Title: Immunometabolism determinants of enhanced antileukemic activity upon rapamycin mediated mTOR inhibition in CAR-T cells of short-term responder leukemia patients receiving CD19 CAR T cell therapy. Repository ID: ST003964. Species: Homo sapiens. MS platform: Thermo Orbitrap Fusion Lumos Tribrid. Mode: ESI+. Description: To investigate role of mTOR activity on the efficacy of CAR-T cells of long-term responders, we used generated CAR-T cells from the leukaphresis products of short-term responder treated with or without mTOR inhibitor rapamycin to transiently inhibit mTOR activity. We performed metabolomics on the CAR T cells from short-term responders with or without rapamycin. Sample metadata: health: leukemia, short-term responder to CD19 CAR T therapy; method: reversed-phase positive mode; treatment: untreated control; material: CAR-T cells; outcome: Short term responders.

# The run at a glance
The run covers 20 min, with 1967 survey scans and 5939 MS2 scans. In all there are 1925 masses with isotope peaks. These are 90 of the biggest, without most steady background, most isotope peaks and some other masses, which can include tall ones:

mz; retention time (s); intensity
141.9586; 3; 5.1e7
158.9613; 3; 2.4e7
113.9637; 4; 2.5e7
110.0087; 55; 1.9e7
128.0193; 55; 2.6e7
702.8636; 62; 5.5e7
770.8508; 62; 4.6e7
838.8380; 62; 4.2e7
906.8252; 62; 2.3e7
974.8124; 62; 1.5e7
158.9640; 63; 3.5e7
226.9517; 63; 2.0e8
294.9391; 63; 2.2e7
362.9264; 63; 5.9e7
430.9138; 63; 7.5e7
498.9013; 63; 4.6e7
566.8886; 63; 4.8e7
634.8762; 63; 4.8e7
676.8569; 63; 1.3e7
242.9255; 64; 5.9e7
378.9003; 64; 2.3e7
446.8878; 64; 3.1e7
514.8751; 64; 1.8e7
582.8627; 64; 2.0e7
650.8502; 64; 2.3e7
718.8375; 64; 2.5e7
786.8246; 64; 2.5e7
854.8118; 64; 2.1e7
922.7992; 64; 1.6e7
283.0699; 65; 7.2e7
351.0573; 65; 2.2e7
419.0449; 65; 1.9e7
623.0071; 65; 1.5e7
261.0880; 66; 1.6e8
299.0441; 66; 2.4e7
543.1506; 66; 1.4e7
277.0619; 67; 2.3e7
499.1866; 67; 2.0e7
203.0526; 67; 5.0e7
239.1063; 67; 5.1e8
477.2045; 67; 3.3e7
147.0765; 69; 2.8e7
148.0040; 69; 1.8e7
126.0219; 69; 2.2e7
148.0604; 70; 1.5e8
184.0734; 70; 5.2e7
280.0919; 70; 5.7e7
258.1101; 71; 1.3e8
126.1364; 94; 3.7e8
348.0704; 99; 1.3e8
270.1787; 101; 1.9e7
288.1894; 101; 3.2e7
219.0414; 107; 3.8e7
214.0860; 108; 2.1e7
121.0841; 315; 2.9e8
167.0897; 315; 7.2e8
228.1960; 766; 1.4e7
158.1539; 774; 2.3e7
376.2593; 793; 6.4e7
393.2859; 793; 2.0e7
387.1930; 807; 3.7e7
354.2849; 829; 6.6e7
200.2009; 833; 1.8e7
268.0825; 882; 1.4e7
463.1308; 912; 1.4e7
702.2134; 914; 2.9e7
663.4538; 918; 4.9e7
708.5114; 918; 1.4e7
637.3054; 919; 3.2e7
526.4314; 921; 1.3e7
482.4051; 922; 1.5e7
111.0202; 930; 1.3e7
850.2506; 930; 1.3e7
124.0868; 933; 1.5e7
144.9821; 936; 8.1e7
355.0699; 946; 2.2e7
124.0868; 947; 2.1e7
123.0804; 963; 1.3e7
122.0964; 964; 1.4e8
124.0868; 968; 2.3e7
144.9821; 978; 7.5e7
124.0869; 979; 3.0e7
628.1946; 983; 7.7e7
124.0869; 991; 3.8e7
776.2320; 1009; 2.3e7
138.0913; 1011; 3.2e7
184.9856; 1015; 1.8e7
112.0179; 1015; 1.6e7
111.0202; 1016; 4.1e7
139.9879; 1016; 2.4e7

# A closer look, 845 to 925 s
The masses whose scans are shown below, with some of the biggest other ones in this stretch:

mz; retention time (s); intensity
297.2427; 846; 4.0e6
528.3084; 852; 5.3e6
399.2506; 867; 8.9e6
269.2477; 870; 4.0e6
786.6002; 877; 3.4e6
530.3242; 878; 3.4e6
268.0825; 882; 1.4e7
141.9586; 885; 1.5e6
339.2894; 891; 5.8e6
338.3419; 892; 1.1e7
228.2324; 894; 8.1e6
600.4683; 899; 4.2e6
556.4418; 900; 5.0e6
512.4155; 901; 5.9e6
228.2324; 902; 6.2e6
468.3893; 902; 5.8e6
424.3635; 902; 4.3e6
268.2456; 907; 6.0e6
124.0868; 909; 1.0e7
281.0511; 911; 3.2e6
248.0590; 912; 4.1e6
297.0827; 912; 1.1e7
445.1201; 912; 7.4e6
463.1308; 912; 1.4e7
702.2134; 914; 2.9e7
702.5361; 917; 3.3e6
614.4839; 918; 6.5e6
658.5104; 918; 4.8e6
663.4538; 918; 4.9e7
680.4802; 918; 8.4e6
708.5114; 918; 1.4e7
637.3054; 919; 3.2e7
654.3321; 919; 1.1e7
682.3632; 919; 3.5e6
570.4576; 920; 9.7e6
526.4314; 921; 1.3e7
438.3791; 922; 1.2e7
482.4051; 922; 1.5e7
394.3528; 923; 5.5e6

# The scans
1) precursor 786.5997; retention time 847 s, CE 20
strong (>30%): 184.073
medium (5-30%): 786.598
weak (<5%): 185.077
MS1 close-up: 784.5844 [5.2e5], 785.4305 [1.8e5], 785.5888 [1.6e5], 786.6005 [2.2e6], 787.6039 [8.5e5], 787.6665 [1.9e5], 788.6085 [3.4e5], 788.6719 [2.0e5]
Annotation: Ion formula probably C44H85NO8P+.
Annotated peaks: m/z 786.598 C44H85NO8P+ (precursor) | m/z 184.073 C5H15NO4P+

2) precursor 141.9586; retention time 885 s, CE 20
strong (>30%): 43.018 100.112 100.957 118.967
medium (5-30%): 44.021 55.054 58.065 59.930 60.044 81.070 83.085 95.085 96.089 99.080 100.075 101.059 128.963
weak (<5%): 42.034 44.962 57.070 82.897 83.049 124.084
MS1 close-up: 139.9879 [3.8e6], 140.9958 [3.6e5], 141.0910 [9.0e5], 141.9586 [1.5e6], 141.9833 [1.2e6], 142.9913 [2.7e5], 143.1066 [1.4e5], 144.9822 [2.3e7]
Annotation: Reads as metal adduct ion.

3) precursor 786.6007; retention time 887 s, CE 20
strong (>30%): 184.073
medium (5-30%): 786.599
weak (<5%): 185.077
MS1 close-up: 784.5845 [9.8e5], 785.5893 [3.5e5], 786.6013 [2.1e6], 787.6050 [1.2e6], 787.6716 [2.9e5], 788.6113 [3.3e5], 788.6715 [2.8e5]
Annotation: Ion formula probably C44H85NO8P+. Class: Glycerophospholipids.
Annotated peaks: m/z 786.599 C44H85NO8P+ (precursor) | m/z 184.073 C5H15NO4P+

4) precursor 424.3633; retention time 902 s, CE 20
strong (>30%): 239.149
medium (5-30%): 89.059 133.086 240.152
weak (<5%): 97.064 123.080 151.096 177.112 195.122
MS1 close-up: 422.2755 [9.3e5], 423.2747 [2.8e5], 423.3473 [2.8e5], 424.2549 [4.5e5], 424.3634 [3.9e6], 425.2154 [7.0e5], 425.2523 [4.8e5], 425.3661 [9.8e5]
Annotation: [M+NH4]+ of C22H46O6; probably Laureth-5, CCCCCCCCCCCCOCCOCCOCCOCCOCCO or a near isomer.
Annotated peaks: m/z 239.149 C10H23O6+
Candidates for C22H46O6 [M+NH4]+, with the chance of each: Laureth-5, CCCCCCCCCCCCOCCOCCOCCOCCOCCO 0.43 | CCCCCCCCCCC(C)OCCOCCOCCOCCOCCO 0.17 | CCCCCCCCCC(CC)OCCOCCOCCOCCOCCO 0.04 | CCCCCCCC(CCCC)OCCOCCOCCOCCOCCO 0.03 | none of these 0.33

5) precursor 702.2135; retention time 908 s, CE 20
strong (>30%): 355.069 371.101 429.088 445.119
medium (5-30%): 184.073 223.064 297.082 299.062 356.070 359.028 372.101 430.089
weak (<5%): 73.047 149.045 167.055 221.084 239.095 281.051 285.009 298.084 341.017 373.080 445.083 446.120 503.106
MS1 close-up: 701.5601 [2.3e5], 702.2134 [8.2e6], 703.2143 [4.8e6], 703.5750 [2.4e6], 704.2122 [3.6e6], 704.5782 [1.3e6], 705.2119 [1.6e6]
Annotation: Reads as siloxane background ion.

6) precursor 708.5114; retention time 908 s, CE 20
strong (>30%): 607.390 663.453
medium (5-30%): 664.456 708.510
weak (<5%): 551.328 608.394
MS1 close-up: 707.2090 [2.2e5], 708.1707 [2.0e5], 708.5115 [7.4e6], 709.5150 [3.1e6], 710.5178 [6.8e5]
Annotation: Losses from the precursor: C2H7N to 663.453. Tentative formulas, best first: C44H71NO4P+, score 0.26. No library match.

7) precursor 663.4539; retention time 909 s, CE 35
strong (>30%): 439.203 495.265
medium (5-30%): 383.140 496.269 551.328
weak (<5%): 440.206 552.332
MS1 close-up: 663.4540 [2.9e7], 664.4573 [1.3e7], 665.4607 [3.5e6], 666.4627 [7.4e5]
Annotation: Likely Tris(2,4-di-tert-butylphenyl)phosphate, CC(C)(C)c1ccc(OP(=O)(Oc2ccc(C(C)(C)C)cc2C(C)(C)C)Oc2ccc(C(C)(C)C)cc2C(C)(C)C)c(C(C)(C)C)c1 (C42H63O4P, [M+H]+).
Annotated peaks: m/z 551.328 C34H48O4P+ | m/z 495.265 C30H40O4P+ | m/z 439.203 C26H32O4P+ | m/z 383.140 C22H24O4P+
Candidates for C42H63O4P [M+H]+, with the chance of each: Tris(2,4-di-tert-butylphenyl)phosphate, CC(C)(C)c1ccc(OP(=O)(Oc2ccc(C(C)(C)C)cc2C(C)(C)C)Oc2ccc(C(C)(C)C)cc2C(C)(C)C)c(C(C)(C)C)c1 0.82 | none of these 0.18

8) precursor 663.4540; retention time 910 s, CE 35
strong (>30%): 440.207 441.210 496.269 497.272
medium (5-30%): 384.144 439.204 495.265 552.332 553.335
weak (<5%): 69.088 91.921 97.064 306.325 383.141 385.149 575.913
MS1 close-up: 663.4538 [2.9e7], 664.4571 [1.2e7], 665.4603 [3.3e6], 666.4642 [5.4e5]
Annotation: Ion formula probably C42H64O4P+.

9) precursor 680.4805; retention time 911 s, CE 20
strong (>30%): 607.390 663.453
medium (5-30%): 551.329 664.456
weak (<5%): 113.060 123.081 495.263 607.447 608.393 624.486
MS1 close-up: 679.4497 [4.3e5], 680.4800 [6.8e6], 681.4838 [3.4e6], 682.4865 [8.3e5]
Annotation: Elutes with scan 7, and together they fit one molecule, C42H63O4P, as [M+H]+ there and [M+NH4]+ here. Likely Tris(2,4-di-tert-butylphenyl)phosphate, CC(C)(C)c1ccc(OP(=O)(Oc2ccc(C(C)(C)C)cc2C(C)(C)C)Oc2ccc(C(C)(C)C)cc2C(C)(C)C)c(C(C)(C)C)c1 (C42H63O4P, [M+NH4]+). Class: Organic phosphoric acids and derivatives. This ion alone may not settle the call.
Annotated peaks: m/z 663.453 C42H64O4P+ loss of NH3 | m/z 607.390 C38H56O4P+ loss of C4H11N | m/z 551.329 C34H48O4P+

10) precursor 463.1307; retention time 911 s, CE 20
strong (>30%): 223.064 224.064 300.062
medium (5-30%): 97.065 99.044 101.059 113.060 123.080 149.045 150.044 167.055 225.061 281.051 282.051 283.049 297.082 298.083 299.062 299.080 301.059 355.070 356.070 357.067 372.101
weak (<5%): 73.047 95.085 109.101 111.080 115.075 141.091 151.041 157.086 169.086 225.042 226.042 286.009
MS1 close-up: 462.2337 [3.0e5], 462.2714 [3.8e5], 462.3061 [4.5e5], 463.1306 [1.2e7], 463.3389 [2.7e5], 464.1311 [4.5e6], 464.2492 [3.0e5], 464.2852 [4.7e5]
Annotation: Small ions: 123.080 C8H11O+, 113.060 C6H9O2+, 101.059 C5H9O2+, 99.044 C5H7O2+, 97.065 C6H9O+. No confident formula. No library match.

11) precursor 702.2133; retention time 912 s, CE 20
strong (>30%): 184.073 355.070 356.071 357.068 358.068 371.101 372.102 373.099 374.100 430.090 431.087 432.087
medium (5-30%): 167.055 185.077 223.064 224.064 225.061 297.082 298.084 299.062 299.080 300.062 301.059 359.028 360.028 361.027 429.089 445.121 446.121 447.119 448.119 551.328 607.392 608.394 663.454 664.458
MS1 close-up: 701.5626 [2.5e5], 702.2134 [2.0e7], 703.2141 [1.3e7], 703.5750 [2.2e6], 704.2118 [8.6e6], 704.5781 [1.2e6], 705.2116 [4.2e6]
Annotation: Reads as siloxane background ion. This scan alone may not settle the call.

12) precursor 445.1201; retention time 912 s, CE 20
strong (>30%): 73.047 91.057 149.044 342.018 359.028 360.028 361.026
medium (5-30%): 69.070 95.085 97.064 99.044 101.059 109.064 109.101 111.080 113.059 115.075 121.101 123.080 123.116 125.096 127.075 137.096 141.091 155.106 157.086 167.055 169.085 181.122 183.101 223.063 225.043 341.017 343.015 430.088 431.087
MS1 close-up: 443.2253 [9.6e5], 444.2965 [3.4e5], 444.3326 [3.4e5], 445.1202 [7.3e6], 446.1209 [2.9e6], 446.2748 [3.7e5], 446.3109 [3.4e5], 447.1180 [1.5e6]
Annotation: Reads as siloxane background ion.

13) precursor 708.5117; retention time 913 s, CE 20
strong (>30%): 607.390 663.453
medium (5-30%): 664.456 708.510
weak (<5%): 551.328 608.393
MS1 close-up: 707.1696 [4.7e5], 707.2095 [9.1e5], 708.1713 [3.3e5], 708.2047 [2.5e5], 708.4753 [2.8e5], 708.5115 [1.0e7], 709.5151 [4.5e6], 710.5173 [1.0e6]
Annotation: Losses from the precursor: C2H7N to 663.453. Tentative formulas, best first: C44H71NO4P+, score 0.29. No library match.

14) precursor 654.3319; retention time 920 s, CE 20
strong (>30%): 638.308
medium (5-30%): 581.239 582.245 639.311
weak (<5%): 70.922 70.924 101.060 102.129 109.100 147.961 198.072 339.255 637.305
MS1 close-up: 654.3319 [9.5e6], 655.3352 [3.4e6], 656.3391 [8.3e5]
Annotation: Ion formula probably C33H54NO8P2+. The call may need more than this one scan.

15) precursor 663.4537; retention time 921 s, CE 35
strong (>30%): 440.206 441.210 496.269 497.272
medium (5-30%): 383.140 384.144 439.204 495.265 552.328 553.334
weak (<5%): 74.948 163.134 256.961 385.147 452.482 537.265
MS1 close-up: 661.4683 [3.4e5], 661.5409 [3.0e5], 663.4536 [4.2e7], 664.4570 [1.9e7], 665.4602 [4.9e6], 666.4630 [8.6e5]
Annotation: Ion formula probably C42H64O4P+. Much of the strong signal is not assigned to this ion.

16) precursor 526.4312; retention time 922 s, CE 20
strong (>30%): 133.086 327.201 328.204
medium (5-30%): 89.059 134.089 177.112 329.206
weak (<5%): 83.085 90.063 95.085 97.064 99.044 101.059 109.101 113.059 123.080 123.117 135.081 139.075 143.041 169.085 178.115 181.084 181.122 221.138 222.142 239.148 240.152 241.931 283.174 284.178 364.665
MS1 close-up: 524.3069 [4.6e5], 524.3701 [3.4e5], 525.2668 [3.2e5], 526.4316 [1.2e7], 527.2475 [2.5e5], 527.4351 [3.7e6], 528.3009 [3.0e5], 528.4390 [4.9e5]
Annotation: C27H60NO8+; most likely C27H56O8 as [M+NH4]+. No structure assigned. Class: Organooxygen compounds.
Annotated peaks: m/z 327.201 C14H31O8+
Candidates for C27H56O8 [M+NH4]+, with the chance of each: CCCCCCCCCCCCCOCCOCCOCCOCCOCCOCCOCCO 0.18 | CCCCCCCCCCCC(C)OCCOCCOCCOCCOCCOCCOCCO (in silico) 0.06 | none of these 0.76

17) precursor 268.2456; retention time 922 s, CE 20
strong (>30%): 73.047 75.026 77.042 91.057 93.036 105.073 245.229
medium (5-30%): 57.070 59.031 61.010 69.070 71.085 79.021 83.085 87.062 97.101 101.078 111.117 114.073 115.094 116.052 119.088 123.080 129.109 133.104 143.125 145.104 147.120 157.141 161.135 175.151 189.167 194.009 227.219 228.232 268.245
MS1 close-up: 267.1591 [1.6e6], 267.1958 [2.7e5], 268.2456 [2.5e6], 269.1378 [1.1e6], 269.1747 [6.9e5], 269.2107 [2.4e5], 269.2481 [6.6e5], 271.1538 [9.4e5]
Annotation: Small ions: 57.070 C4H9+. No confident formula. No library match.

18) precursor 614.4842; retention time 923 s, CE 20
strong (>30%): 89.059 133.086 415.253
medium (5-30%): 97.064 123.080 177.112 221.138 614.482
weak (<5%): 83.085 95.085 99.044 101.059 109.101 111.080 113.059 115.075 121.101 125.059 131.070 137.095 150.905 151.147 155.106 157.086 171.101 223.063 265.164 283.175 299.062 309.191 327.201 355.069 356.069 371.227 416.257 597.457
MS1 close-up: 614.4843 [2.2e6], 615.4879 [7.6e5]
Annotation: C31H68NO10+; most likely C31H64O10 as [M+NH4]+. No structure assigned.
Annotated peaks: m/z 614.482 C31H68NO10+ (precursor) | m/z 415.253 C18H39O10+ | m/z 371.227 C16H35O9+ | m/z 221.138 C10H21O5+ | m/z 177.112 C8H17O4+ | m/z 133.086 C6H13O3+ | m/z 123.080 C8H11O+ | m/z 97.064 C6H9O+ | m/z 89.059 C4H9O2+
Candidates for C31H64O10 [M+NH4]+, with the chance of each: CCCCCCCCCCCCCOCCOCCOCCOCCOCCOCCOCCOCCOCCO 0.05 | CCCCCCCC(CCCCC)OCCOCCOCCOCCOCCOCCOCCOCCOCCO 0.05 | CCCCCCCCCCCC(C)OCCOCCOCCOCCOCCOCCOCCOCCOCCO (in silico) 0.03 | none of these 0.87

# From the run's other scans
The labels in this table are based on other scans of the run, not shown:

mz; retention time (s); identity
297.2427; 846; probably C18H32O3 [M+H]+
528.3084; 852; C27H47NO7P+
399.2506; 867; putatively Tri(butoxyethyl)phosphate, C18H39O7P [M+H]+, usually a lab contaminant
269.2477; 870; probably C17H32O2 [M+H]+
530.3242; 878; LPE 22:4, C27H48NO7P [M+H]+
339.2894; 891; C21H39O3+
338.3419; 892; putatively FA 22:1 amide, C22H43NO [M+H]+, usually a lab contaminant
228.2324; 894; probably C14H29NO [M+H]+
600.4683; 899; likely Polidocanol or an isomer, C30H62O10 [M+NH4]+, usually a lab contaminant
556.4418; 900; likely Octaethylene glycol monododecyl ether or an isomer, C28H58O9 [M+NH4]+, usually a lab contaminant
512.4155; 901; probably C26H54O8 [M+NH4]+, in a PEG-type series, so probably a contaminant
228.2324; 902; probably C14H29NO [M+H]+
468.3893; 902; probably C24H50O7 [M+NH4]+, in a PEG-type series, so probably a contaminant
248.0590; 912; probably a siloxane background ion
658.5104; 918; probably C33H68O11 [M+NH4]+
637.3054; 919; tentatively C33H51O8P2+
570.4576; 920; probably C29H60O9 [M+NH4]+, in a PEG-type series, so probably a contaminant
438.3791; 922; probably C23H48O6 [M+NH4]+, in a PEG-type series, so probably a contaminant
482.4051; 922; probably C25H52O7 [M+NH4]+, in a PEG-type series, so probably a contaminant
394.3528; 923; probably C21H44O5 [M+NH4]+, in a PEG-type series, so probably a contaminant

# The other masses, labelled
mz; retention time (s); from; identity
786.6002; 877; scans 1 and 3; tentatively C44H85NO8P+
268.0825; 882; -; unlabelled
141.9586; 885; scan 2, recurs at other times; probably a metal adduct ion (perhaps background, or a peak's tail)
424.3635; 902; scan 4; likely Laureth-5 or an isomer, C22H46O6 [M+NH4]+, usually a lab contaminant
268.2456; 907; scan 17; unlabelled
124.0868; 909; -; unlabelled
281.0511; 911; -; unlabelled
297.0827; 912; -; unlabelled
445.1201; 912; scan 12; probably a siloxane background ion
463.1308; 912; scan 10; unlabelled
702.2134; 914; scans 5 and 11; probably a siloxane background ion
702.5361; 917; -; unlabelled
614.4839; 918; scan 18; probably C31H64O10 [M+NH4]+
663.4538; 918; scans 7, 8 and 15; likely Tris(2,4-di-tert-butylphenyl)phosphate, C42H63O4P [M+H]+, usually a lab contaminant
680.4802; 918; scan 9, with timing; probably [M+NH4]+ of the molecule that gives 663.4538 (likely Tris(2,4-di-tert-butylphenyl)phosphate), usually a lab contaminant
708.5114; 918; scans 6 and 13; unlabelled
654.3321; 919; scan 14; tentatively C33H54NO8P2+
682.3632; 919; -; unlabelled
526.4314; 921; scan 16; probably C27H56O8 [M+NH4]+, in a PEG-type series, so probably a contaminant

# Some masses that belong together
- At 918 s, 2 masses probably come from one molecule, likely Tris(2,4-di-tert-butylphenyl)phosphate (C42H63O4P), usually a lab contaminant: 663.4538 [M+H]+ and 680.4802 [M+NH4]+.